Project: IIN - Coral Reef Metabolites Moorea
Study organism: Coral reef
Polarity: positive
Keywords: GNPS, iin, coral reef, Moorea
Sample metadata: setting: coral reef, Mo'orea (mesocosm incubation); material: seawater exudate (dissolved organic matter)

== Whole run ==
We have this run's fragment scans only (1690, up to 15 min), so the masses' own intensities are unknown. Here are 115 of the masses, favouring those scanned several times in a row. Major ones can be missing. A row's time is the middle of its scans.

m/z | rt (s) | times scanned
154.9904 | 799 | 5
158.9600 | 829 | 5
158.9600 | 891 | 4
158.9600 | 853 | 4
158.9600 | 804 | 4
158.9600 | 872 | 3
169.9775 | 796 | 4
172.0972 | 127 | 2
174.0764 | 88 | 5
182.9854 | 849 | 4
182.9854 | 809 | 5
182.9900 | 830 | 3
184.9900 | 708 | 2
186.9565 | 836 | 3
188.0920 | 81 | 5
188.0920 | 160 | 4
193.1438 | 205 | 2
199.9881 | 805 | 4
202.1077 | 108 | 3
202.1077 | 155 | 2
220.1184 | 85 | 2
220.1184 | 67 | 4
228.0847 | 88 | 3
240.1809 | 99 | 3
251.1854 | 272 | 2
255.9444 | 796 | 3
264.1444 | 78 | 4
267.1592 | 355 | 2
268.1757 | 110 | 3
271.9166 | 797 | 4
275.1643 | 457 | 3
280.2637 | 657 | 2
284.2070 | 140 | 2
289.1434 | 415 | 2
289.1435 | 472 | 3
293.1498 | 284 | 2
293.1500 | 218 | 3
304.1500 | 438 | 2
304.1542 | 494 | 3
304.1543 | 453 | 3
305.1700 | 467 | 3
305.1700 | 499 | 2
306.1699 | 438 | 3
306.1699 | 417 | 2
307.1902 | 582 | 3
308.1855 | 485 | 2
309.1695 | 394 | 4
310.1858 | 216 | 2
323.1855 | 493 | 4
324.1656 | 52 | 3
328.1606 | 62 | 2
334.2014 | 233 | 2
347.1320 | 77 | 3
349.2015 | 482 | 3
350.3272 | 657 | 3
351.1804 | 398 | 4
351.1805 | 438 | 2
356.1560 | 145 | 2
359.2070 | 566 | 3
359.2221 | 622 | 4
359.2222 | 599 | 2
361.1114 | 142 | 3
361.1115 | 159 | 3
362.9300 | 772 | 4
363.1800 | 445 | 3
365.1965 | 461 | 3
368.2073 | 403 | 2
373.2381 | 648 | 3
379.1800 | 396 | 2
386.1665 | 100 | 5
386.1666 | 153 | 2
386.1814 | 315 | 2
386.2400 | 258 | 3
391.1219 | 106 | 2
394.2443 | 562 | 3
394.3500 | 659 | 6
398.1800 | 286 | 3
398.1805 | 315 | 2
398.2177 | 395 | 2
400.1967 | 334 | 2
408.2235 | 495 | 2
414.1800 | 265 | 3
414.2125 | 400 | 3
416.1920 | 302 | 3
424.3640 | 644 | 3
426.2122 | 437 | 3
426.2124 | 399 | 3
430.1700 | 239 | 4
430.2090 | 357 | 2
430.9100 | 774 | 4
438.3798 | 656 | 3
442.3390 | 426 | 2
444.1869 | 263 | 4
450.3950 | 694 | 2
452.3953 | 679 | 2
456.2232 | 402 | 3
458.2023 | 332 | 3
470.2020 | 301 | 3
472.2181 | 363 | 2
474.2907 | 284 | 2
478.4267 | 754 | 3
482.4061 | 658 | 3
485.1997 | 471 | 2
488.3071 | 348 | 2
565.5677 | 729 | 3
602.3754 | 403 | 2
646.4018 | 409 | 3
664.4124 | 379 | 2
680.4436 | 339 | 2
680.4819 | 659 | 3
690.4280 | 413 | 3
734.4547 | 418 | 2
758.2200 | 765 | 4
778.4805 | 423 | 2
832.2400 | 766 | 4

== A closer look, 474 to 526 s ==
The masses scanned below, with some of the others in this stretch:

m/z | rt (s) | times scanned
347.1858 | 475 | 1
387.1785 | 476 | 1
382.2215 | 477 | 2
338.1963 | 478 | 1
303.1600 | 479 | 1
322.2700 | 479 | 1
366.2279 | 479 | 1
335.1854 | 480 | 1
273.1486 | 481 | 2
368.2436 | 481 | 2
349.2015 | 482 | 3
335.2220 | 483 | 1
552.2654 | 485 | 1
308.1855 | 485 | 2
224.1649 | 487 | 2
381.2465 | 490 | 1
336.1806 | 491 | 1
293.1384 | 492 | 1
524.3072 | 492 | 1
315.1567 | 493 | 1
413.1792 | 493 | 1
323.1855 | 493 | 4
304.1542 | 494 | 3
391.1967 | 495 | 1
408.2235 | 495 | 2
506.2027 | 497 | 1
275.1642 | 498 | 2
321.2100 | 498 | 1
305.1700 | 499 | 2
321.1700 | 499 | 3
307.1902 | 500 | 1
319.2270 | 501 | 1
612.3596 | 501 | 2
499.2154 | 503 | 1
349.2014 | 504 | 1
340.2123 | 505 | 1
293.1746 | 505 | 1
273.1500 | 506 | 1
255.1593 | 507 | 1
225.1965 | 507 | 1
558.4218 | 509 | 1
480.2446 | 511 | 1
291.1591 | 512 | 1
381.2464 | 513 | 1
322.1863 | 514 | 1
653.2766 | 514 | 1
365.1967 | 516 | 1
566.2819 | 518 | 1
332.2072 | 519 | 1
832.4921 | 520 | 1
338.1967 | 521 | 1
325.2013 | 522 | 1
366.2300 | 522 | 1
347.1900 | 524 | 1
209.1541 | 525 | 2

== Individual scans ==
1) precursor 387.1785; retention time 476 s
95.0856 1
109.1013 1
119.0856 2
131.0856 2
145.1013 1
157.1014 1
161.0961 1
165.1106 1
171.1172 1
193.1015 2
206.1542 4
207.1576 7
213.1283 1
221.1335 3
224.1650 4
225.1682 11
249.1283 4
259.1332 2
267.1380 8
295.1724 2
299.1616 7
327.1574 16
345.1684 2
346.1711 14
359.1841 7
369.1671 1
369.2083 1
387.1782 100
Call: Best ion formula, uncertain: C20H28NaO6+.
Annotated peaks: m/z 95.0856 C7H11+; m/z 109.1013 C8H13+; m/z 119.0856 C9H11+; m/z 131.0856 C10H11+; m/z 145.1013 C11H13+; m/z 157.1014 C12H13+; m/z 161.0961 C11H13O+; m/z 171.1172 C13H15+; m/z 193.1015 C15H13+; m/z 213.1283 C15H17O+ (loss of C5H11NaO5); m/z 221.1335 C17H17+; m/z 249.1283 C18H17O+; m/z 259.1332 C16H19O3+ (loss of C4H9NaO3); m/z 267.1380 C18H19O2+; m/z 299.1616 C17H24NaO3+ (loss of C3H4O3); m/z 327.1574 C18H24NaO4+ (loss of C2H4O2); m/z 345.1684 C18H26NaO5+ (loss of C2H2O); m/z 359.1841 C19H28NaO5+ (loss of CO); m/z 369.1671 C20H26NaO5+ (loss of H2O); m/z 387.1782 precursor

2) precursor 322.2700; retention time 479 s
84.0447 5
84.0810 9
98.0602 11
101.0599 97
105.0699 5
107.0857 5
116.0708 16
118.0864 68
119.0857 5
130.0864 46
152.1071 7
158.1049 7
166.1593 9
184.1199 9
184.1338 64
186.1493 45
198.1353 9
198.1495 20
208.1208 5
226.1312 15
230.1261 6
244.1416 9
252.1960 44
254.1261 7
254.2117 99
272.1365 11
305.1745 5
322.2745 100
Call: Fragments with one fitting formula: 130.0864 C6H12NO2+, 119.0857 C9H11+, 118.0864 C5H12NO2+, 116.0708 C5H10NO2+, 105.0699 C8H9+, 101.0599 C5H9O2+, 98.0602 C5H8NO+, 84.0810 C5H10N+, 84.0447 C4H6NO+.

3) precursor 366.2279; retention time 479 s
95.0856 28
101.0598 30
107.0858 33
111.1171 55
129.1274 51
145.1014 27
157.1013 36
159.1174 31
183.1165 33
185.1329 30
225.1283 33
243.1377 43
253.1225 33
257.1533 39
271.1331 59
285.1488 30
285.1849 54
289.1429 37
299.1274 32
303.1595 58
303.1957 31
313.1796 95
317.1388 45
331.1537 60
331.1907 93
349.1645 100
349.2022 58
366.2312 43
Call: Ion C20H32NO5+, likely [M+NH4]+ of C20H28O5; structure open.
Annotated peaks: m/z 95.0856 C7H11+; m/z 101.0598 C5H9O2+; m/z 107.0858 C8H11+; m/z 111.1171 C8H15+; m/z 129.1274 C8H17O+; m/z 145.1014 C11H13+; m/z 157.1013 C12H13+; m/z 159.1174 C12H15+; m/z 183.1165 C14H15+; m/z 185.1329 C14H17+ (loss of C6H15NO5); m/z 253.1225 C17H17O2+; m/z 257.1533 C17H21O2+; m/z 271.1331 C17H19O3+; m/z 285.1488 C18H21O3+; m/z 285.1849 C19H25O2+; m/z 289.1429 C17H21O4+; m/z 303.1595 C18H23O4+; m/z 303.1957 C19H27O3+ (loss of CH5NO2); m/z 313.1796 C20H25O3+ (loss of 2 H2O + NH3); m/z 331.1907 C20H27O4+ (loss of H2O + NH3); m/z 349.2022 C20H29O5+ (loss of NH3); m/z 366.2312 precursor

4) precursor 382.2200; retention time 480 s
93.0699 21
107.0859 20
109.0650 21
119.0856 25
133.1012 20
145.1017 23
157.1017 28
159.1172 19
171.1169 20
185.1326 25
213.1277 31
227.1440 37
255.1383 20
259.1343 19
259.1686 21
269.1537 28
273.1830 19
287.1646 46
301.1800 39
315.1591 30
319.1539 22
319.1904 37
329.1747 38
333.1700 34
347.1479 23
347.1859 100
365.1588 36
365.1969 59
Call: Fragments with one fitting formula: 171.1169 C13H15+, 159.1172 C12H15+, 157.1017 C12H13+, 145.1017 C11H13+, 133.1012 C10H13+, 119.0856 C9H11+, 109.0650 C7H9O+, 107.0859 C8H11+, 93.0699 C7H9+.

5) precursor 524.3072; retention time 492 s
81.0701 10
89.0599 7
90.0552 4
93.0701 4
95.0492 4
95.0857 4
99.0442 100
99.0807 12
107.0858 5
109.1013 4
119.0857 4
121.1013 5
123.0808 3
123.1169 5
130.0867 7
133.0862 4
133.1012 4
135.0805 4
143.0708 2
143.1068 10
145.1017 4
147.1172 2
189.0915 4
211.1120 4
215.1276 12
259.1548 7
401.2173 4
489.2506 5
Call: Ion C24H46NO11+, likely [M+NH4]+ of C24H42O11; structure open.
Annotated peaks: m/z 81.0701 C6H9+; m/z 89.0599 C4H9O2+; m/z 95.0492 C6H7O+; m/z 95.0857 C7H11+; m/z 99.0442 C5H7O2+; m/z 99.0807 C6H11O+; m/z 107.0858 C8H11+; m/z 109.1013 C8H13+; m/z 119.0857 C9H11+; m/z 121.1013 C9H13+; m/z 123.1169 C9H15+; m/z 133.1012 C10H13+; m/z 143.1068 C8H15O2+; m/z 145.1017 C11H13+; m/z 189.0915 C12H13O2+; m/z 211.1120 C15H15O+; m/z 215.1276 C11H19O4+; m/z 259.1548 C13H23O5+

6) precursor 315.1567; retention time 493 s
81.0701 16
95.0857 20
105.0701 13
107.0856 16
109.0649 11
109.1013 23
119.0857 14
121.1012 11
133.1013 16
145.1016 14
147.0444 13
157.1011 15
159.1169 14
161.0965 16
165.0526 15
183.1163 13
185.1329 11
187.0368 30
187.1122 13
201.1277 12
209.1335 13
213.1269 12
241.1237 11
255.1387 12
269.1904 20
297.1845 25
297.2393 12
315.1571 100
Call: Ion C17H24NaO4+, likely [M+Na]+ of C17H24O4; structure open.
Annotated peaks: m/z 81.0701 C6H9+; m/z 95.0857 C7H11+; m/z 105.0701 C8H9+; m/z 107.0856 C8H11+; m/z 109.0649 C7H9O+; m/z 109.1013 C8H13+; m/z 119.0857 C9H11+ (loss of C8H13NaO4); m/z 121.1012 C9H13+ (loss of C8H11NaO4); m/z 133.1013 C10H13+ (loss of C7H11NaO4); m/z 145.1016 C11H13+ (loss of C6H11NaO4); m/z 147.0444 C9H7O2+ (loss of C8H17NaO2); m/z 157.1011 C12H13+ (loss of C5H11NaO4); m/z 159.1169 C12H15+ (loss of C5H9NaO4); m/z 161.0965 C11H13O+ (loss of C6H11NaO3); m/z 165.0526 C7H10NaO3+ (loss of C10H14O); m/z 183.1163 C14H15+; m/z 185.1329 C14H17+ (loss of C3H7NaO4); m/z 187.0368 C9H8NaO3+ (loss of C8H16O); m/z 187.1122 C13H15O+ (loss of C4H9NaO3); m/z 201.1277 C14H17O+ (loss of C3H7NaO3); m/z 209.1335 C16H17+; m/z 213.1269 C15H17O+; m/z 241.1237 C16H17O2+; m/z 255.1387 C17H19O2+; m/z 315.1571 precursor

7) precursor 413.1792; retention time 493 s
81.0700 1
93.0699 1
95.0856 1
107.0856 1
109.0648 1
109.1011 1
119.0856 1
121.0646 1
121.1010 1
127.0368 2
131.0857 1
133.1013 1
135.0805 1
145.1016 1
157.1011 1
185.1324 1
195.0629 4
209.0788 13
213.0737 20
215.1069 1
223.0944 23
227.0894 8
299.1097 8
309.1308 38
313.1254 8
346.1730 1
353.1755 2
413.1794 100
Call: Ion C18H30NaO9+, likely [M+Na]+ of C18H30O9; structure open.
Annotated peaks: m/z 127.0368 C4H8NaO3+; m/z 195.0629 C8H12NaO4+; m/z 209.0788 C9H14NaO4+; m/z 213.0737 C8H14NaO5+; m/z 223.0944 C10H16NaO4+ (loss of C8H14O5); m/z 227.0894 C9H16NaO5+ (loss of C9H14O4); m/z 299.1097 C12H20NaO7+ (loss of C6H10O2); m/z 309.1308 C14H22NaO6+ (loss of C4H8O3); m/z 313.1254 C13H22NaO7+ (loss of C5H8O2); m/z 413.1794 precursor

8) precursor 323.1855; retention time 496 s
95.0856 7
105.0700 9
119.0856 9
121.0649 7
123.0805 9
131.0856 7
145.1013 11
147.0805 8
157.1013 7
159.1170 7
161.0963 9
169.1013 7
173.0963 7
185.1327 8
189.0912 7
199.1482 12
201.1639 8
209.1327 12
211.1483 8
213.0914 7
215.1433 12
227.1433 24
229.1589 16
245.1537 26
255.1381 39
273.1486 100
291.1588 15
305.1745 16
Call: Ion formula C18H27O5+; adduct and structure open.
Annotated peaks: m/z 95.0856 C7H11+; m/z 105.0700 C8H9+; m/z 119.0856 C9H11+; m/z 121.0649 C8H9O+; m/z 123.0805 C8H11O+; m/z 131.0856 C10H11+ (loss of C8H16O5); m/z 145.1013 C11H13+ (loss of C7H14O5); m/z 147.0805 C10H11O+ (loss of C8H16O4); m/z 157.1013 C12H13+ (loss of C6H14O5); m/z 159.1170 C12H15+ (loss of C6H12O5); m/z 161.0963 C11H13O+ (loss of C7H14O4); m/z 169.1013 C13H13+; m/z 173.0963 C12H13O+ (loss of C6H14O4); m/z 185.1327 C14H17+ (loss of C4H10O5); m/z 189.0912 C12H13O2+ (loss of C6H14O3); m/z 199.1482 C15H19+ (loss of C3H8O5); m/z 201.1639 C15H21+ (loss of C3H6O5); m/z 209.1327 C16H17+; m/z 211.1483 C16H19+; m/z 215.1433 C15H19O+ (loss of C3H8O4); m/z 227.1433 C16H19O+; m/z 229.1589 C16H21O+ (loss of C2H6O4); m/z 245.1537 C16H21O2+ (loss of C2H6O3); m/z 255.1381 C17H19O2+; m/z 273.1486 C17H21O3+; m/z 291.1588 C17H23O4+ (loss of CH4O); m/z 305.1745 C18H25O4+ (loss of H2O)

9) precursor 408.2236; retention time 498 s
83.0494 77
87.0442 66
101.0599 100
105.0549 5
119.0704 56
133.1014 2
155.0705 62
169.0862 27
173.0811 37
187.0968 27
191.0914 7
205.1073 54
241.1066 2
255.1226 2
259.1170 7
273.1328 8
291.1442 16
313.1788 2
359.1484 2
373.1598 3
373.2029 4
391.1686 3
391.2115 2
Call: Comes out with scan 7, and together they fit one molecule, C18H30O9, as [M+Na]+ there and [M+NH4]+ here. That would make the ion C18H34NO9+.
Annotated peaks: m/z 83.0494 C5H7O+; m/z 87.0442 C4H7O2+; m/z 101.0599 C5H9O2+; m/z 105.0549 C4H9O3+; m/z 119.0704 C5H11O3+; m/z 155.0705 C8H11O3+; m/z 169.0862 C9H13O3+; m/z 173.0811 C8H13O4+; m/z 187.0968 C9H15O4+; m/z 191.0914 C8H15O5+; m/z 205.1073 C9H17O5+; m/z 259.1170 C12H19O6+ (loss of C6H15NO3); m/z 273.1328 C13H21O6+ (loss of C5H13NO3); m/z 291.1442 C13H23O7+ (loss of C5H11NO2)

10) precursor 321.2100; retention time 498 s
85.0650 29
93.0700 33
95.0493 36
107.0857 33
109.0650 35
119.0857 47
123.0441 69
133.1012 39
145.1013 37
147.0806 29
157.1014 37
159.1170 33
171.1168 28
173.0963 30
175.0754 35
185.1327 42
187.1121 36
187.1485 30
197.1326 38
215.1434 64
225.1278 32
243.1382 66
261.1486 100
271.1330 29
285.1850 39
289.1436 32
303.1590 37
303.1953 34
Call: Fragments with one fitting formula: 171.1168 C13H15+, 159.1170 C12H15+, 157.1014 C12H13+, 145.1013 C11H13+, 133.1012 C10H13+, 119.0857 C9H11+, 109.0650 C7H9O+, 107.0857 C8H11+, 95.0493 C6H7O+, 93.0700 C7H9+, 85.0650 C5H9O+.

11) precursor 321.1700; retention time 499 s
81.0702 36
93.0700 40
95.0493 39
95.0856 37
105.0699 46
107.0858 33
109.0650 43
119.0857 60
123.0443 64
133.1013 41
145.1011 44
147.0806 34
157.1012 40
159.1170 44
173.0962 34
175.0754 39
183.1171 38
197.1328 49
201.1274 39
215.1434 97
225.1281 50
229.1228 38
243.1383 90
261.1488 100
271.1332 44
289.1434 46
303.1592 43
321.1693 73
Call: Ion formula C18H25O5+; adduct and structure open.
Annotated peaks: m/z 81.0702 C6H9+; m/z 93.0700 C7H9+; m/z 95.0493 C6H7O+; m/z 95.0856 C7H11+; m/z 105.0699 C8H9+; m/z 107.0858 C8H11+; m/z 109.0650 C7H9O+; m/z 119.0857 C9H11+; m/z 123.0443 C7H7O2+ (loss of C11H18O3); m/z 133.1013 C10H13+ (loss of C8H12O5); m/z 145.1011 C11H13+ (loss of C7H12O5); m/z 147.0806 C10H11O+ (loss of C8H14O4); m/z 157.1012 C12H13+ (loss of C6H12O5); m/z 159.1170 C12H15+ (loss of C6H10O5); m/z 173.0962 C12H13O+ (loss of C6H12O4); m/z 175.0754 C11H11O2+ (loss of C7H14O3); m/z 183.1171 C14H15+ (loss of C4H10O5); m/z 197.1328 C15H17+ (loss of C3H8O5); m/z 201.1274 C14H17O+ (loss of C4H8O4); m/z 215.1434 C15H19O+ (loss of C3H6O4); m/z 225.1281 C16H17O+; m/z 229.1228 C15H17O2+ (loss of C3H8O3); m/z 243.1383 C16H19O2+ (loss of C2H6O3); m/z 261.1488 C16H21O3+ (loss of C2H4O2); m/z 271.1332 C17H19O3+; m/z 289.1434 C17H21O4+ (loss of CH4O); m/z 303.1592 C18H23O4+ (loss of H2O); m/z 321.1693 precursor

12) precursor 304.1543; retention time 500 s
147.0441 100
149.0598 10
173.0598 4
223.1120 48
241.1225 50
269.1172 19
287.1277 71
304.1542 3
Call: Ion C17H22NO4+, likely [M+NH4]+ of C17H18O4; structure open.
Annotated peaks: m/z 147.0441 C9H7O2+ (loss of C8H15NO2); m/z 149.0598 C9H9O2+ (loss of C8H13NO2); m/z 173.0598 C11H9O2+ (loss of C6H13NO2); m/z 223.1120 C16H15O+; m/z 241.1225 C16H17O2+ (loss of CH5NO2); m/z 269.1172 C17H17O3+ (loss of H2O + NH3); m/z 287.1277 C17H19O4+ (loss of NH3); m/z 304.1542 precursor

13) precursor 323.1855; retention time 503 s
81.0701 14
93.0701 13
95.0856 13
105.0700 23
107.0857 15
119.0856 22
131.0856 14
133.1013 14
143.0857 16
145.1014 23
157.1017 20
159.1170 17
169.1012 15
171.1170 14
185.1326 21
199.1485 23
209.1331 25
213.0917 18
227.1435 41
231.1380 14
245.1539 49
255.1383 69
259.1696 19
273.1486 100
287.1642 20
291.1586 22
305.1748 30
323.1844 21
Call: Ion C18H27O5+, likely [M+H]+ of C18H26O5; structure open.
Annotated peaks: m/z 81.0701 C6H9+; m/z 93.0701 C7H9+; m/z 95.0856 C7H11+; m/z 105.0700 C8H9+; m/z 107.0857 C8H11+; m/z 119.0856 C9H11+; m/z 131.0856 C10H11+ (loss of C8H16O5); m/z 133.1013 C10H13+ (loss of C8H14O5); m/z 143.0857 C11H11+ (loss of C7H16O5); m/z 145.1014 C11H13+ (loss of C7H14O5); m/z 157.1017 C12H13+ (loss of C6H14O5); m/z 159.1170 C12H15+ (loss of C6H12O5); m/z 169.1012 C13H13+; m/z 171.1170 C13H15+ (loss of C5H12O5); m/z 185.1326 C14H17+ (loss of C4H10O5); m/z 199.1485 C15H19+ (loss of C3H8O5); m/z 209.1331 C16H17+; m/z 227.1435 C16H19O+; m/z 231.1380 C15H19O2+ (loss of C3H8O3); m/z 245.1539 C16H21O2+ (loss of C2H6O3); m/z 255.1383 C17H19O2+; m/z 259.1696 C17H23O2+ (loss of CH2O2 + H2O); m/z 273.1486 C17H21O3+; m/z 287.1642 C18H23O3+ (loss of 2 H2O); m/z 291.1586 C17H23O4+ (loss of CH4O); m/z 305.1748 C18H25O4+ (loss of H2O); m/z 323.1844 precursor

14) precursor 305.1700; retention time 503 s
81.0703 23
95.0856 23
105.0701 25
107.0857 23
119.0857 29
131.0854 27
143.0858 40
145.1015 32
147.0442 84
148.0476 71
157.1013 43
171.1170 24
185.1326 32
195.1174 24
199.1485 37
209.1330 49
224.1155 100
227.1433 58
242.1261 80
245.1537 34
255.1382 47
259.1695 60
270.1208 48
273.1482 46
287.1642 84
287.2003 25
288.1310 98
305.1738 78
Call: Likely calcium adduct ion: CaC13H31NO2S+.

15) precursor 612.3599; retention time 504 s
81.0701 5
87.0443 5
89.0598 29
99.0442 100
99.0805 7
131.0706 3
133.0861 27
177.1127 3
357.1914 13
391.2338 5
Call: Ion C28H54NO13+, likely [M+NH4]+ of C28H50O13; structure open.
Annotated peaks: m/z 81.0701 C6H9+; m/z 87.0443 C4H7O2+; m/z 89.0598 C4H9O2+; m/z 99.0442 C5H7O2+; m/z 99.0805 C6H11O+; m/z 133.0861 C6H13O3+; m/z 391.2338 C19H35O8+

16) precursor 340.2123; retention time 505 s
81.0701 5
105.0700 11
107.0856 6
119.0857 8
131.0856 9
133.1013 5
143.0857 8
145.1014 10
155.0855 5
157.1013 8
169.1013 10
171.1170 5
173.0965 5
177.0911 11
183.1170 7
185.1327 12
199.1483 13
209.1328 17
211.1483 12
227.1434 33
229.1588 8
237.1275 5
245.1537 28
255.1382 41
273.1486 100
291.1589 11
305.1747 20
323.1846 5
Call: Ion formula C18H30NO5+; adduct and structure open.
Annotated peaks: m/z 81.0701 C6H9+; m/z 105.0700 C8H9+; m/z 107.0856 C8H11+; m/z 119.0857 C9H11+; m/z 131.0856 C10H11+; m/z 133.1013 C10H13+; m/z 143.0857 C11H11+; m/z 145.1014 C11H13+ (loss of C7H17NO5); m/z 155.0855 C12H11+; m/z 157.1013 C12H13+; m/z 169.1013 C13H13+; m/z 171.1170 C13H15+; m/z 173.0965 C12H13O+; m/z 177.0911 C11H13O2+ (loss of C7H17NO3); m/z 183.1170 C14H15+; m/z 185.1327 C14H17+; m/z 199.1483 C15H19+; m/z 209.1328 C16H17+; m/z 211.1483 C16H19+; m/z 227.1434 C16H19O+; m/z 229.1588 C16H21O+; m/z 237.1275 C17H17O+; m/z 245.1537 C16H21O2+; m/z 255.1382 C17H19O2+; m/z 273.1486 C17H21O3+; m/z 291.1589 C17H23O4+; m/z 305.1747 C18H25O4+ (loss of H2O + NH3); m/z 323.1846 C18H27O5+ (loss of NH3)

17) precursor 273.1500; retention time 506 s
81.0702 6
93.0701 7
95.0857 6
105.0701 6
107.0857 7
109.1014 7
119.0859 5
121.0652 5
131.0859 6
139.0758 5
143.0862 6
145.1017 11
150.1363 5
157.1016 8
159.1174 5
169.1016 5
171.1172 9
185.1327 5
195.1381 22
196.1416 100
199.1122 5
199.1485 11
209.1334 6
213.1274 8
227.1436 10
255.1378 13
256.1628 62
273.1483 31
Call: Neutral losses: C2H2O3 to 199.1485. Fragments with one fitting formula: 171.1172 C13H15+, 159.1174 C12H15+, 157.1016 C12H13+, 145.1017 C11H13+, 143.0862 C11H11+, 131.0859 C10H11+, 109.1014 C8H13+, 107.0857 C8H11+, 105.0701 C8H9+, 95.0857 C7H11+, 93.0701 C7H9+, 81.0702 C6H9+.

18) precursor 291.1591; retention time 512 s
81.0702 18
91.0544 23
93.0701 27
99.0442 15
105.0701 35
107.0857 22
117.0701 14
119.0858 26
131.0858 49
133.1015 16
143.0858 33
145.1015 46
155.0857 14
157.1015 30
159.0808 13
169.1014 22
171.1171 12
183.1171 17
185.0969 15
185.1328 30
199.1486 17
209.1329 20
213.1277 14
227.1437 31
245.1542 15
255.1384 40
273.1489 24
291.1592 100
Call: Ion formula C17H23O4+; adduct and structure open.
Annotated peaks: m/z 81.0702 C6H9+; m/z 91.0544 C7H7+; m/z 93.0701 C7H9+ (loss of C10H14O4); m/z 99.0442 C5H7O2+ (loss of C12H16O2); m/z 105.0701 C8H9+ (loss of C9H14O4); m/z 107.0857 C8H11+ (loss of C9H12O4); m/z 117.0701 C9H9+ (loss of C8H14O4); m/z 119.0858 C9H11+ (loss of C8H12O4); m/z 131.0858 C10H11+ (loss of C7H12O4); m/z 133.1015 C10H13+ (loss of C7H10O4); m/z 143.0858 C11H11+ (loss of C6H12O4); m/z 145.1015 C11H13+ (loss of C6H10O4); m/z 155.0857 C12H11+ (loss of C5H12O4); m/z 157.1015 C12H13+ (loss of C5H10O4); m/z 159.0808 C11H11O+ (loss of C6H12O3); m/z 169.1014 C13H13+ (loss of C4H10O4); m/z 171.1171 C13H15+ (loss of C4H8O4); m/z 183.1171 C14H15+ (loss of C3H8O4); m/z 185.0969 C13H13O+ (loss of C4H10O3); m/z 185.1328 C14H17+ (loss of C3H6O4); m/z 199.1486 C15H19+ (loss of C2H4O4); m/z 209.1329 C16H17+; m/z 213.1277 C15H17O+ (loss of C2H6O3); m/z 227.1437 C16H19O+ (loss of CH2O2 + H2O); m/z 245.1542 C16H21O2+ (loss of CH2O2); m/z 255.1384 C17H19O2+ (loss of 2 H2O); m/z 273.1489 C17H21O3+ (loss of H2O); m/z 291.1592 precursor

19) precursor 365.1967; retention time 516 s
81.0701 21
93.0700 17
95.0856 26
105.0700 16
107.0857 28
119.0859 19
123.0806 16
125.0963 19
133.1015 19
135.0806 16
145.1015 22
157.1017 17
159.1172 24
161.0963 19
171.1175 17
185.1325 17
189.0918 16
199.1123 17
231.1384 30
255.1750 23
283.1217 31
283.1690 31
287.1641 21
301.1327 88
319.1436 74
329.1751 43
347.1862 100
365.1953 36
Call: Best ion formula, uncertain: C20H29O6+.
Annotated peaks: m/z 81.0701 C6H9+; m/z 93.0700 C7H9+; m/z 95.0856 C7H11+; m/z 105.0700 C8H9+; m/z 107.0857 C8H11+; m/z 119.0859 C9H11+; m/z 123.0806 C8H11O+; m/z 125.0963 C8H13O+; m/z 133.1015 C10H13+; m/z 135.0806 C9H11O+; m/z 145.1015 C11H13+; m/z 157.1017 C12H13+; m/z 159.1172 C12H15+; m/z 161.0963 C11H13O+; m/z 171.1175 C13H15+ (loss of C7H14O6); m/z 185.1325 C14H17+ (loss of C6H12O6); m/z 189.0918 C12H13O2+ (loss of C8H16O4); m/z 199.1123 C14H15O+ (loss of C6H14O5); m/z 231.1384 C15H19O2+ (loss of C5H10O4); m/z 255.1750 C18H23O+ (loss of C2H6O5); m/z 283.1690 C19H23O2+; m/z 287.1641 C18H23O3+ (loss of C2H6O3); m/z 329.1751 C20H25O4+ (loss of 2 H2O); m/z 347.1862 C20H27O5+ (loss of H2O); m/z 365.1953 precursor

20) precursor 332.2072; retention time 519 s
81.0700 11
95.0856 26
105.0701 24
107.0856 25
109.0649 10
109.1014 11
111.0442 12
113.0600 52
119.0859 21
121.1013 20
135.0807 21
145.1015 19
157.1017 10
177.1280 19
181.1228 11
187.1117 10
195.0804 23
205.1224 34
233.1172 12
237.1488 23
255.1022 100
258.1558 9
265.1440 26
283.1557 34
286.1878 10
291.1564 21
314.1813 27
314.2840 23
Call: Fragments with one fitting formula: 121.1013 C9H13+, 119.0859 C9H11+, 113.0600 C6H9O2+, 111.0442 C6H7O2+, 109.1014 C8H13+, 109.0649 C7H9O+, 107.0856 C8H11+, 105.0701 C8H9+, 95.0856 C7H11+, 81.0700 C6H9+.

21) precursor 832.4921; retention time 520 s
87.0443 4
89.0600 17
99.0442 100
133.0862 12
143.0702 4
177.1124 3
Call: Ion C38H74NO18+, likely [M+NH4]+ of C38H70O18; structure open.
Annotated peaks: m/z 89.0600 C4H9O2+; m/z 99.0442 C5H7O2+; m/z 133.0862 C6H13O3+; m/z 143.0702 C7H11O3+

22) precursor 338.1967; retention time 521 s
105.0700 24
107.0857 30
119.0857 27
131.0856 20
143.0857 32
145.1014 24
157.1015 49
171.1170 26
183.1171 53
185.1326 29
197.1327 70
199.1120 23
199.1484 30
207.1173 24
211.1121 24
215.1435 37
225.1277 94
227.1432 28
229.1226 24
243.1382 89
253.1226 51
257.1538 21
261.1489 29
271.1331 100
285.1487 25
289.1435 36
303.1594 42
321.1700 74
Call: Ion C18H28NO5+, likely [M+NH4]+ of C18H24O5; structure open.
Annotated peaks: m/z 105.0700 C8H9+; m/z 107.0857 C8H11+; m/z 119.0857 C9H11+; m/z 131.0856 C10H11+; m/z 143.0857 C11H11+ (loss of C7H17NO5); m/z 145.1014 C11H13+ (loss of C7H15NO5); m/z 157.1015 C12H13+ (loss of C6H15NO5); m/z 171.1170 C13H15+ (loss of C5H13NO5); m/z 183.1171 C14H15+; m/z 185.1326 C14H17+ (loss of C4H11NO5); m/z 197.1327 C15H17+; m/z 199.1484 C15H19+ (loss of C3H9NO5); m/z 207.1173 C16H15+; m/z 211.1121 C15H15O+; m/z 215.1435 C15H19O+ (loss of C3H9NO4); m/z 225.1277 C16H17O+; m/z 227.1432 C16H19O+; m/z 229.1226 C15H17O2+; m/z 243.1382 C16H19O2+; m/z 253.1226 C17H17O2+; m/z 257.1538 C17H21O2+; m/z 261.1489 C16H21O3+ (loss of C2H7NO2); m/z 271.1331 C17H19O3+; m/z 285.1487 C18H21O3+ (loss of 2 H2O + NH3); m/z 289.1435 C17H21O4+; m/z 303.1594 C18H23O4+ (loss of H2O + NH3); m/z 321.1700 C18H25O5+ (loss of NH3)

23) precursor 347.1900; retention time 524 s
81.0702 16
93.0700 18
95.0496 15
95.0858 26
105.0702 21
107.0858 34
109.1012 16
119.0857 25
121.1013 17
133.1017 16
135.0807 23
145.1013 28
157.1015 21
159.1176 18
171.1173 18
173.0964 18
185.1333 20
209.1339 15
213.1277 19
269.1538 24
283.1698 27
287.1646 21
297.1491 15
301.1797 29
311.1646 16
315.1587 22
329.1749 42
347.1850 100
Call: Likely calcium adduct ion: CaC16H34NO2Cl+.

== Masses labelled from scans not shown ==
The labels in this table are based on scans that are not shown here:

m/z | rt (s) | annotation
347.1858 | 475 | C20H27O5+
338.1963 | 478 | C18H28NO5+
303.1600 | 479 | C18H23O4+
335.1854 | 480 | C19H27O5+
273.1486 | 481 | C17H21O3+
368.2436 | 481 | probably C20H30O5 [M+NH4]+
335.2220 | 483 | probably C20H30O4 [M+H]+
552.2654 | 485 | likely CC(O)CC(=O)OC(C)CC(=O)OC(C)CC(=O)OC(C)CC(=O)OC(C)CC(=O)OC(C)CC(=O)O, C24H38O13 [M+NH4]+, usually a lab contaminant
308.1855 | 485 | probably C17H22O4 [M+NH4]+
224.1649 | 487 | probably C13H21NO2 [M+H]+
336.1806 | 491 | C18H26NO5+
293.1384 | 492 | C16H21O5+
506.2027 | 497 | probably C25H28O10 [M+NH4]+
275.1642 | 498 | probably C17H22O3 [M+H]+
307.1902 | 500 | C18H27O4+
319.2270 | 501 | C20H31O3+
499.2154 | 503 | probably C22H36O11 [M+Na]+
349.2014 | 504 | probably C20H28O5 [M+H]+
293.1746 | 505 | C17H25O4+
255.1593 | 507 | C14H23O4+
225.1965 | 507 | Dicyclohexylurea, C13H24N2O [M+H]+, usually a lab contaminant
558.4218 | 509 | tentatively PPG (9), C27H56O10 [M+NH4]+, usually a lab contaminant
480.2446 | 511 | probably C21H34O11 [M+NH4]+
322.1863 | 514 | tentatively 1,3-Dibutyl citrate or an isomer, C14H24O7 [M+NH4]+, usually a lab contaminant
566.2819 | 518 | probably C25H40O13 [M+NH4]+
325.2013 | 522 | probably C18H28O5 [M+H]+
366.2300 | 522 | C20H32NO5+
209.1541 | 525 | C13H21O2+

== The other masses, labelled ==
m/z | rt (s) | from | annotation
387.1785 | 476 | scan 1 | tentatively C20H28NaO6+
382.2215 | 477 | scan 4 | not assigned
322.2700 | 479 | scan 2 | not assigned
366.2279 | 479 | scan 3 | probably C20H28O5 [M+NH4]+
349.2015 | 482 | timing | probably [M+H]+ of the molecule that gives 366.2279 (C20H28O5)
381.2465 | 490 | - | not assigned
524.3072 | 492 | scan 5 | probably C24H42O11 [M+NH4]+
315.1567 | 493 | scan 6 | probably C17H24O4 [M+Na]+
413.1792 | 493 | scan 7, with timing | probably [M+Na]+ of the molecule that gives 408.2235 (C18H30O9)
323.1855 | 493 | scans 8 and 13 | probably C18H26O5 [M+H]+
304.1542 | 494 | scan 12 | probably C17H18O4 [M+NH4]+
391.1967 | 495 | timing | probably [M+H]+ of the molecule that gives 408.2235 (C18H30O9)
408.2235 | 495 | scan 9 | probably C18H30O9 [M+NH4]+
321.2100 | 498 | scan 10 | not assigned
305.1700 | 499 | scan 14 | probably a calcium adduct ion
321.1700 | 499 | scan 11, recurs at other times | C18H25O5+ (perhaps background, or a peak's tail)
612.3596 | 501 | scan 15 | probably C28H50O13 [M+NH4]+
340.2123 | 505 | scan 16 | C18H30NO5+
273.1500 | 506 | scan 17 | not assigned
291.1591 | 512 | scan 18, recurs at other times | C17H23O4+ (perhaps background, or a peak's tail)
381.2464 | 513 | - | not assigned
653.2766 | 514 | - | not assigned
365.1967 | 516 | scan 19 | tentatively C20H29O6+
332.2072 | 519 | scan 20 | not assigned
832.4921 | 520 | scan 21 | probably C38H70O18 [M+NH4]+
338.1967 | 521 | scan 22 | probably C18H24O5 [M+NH4]+
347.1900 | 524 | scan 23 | probably a calcium adduct ion

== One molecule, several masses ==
- At 479 s, 2 masses probably come from one molecule, C20H28O5: 366.2279 [M+NH4]+ and 349.2015 [M+H]+.
- At 495 s, 3 masses probably come from one molecule, C18H30O9: 408.2235 [M+NH4]+, 391.1967 [M+H]+ and 413.1792 [M+Na]+.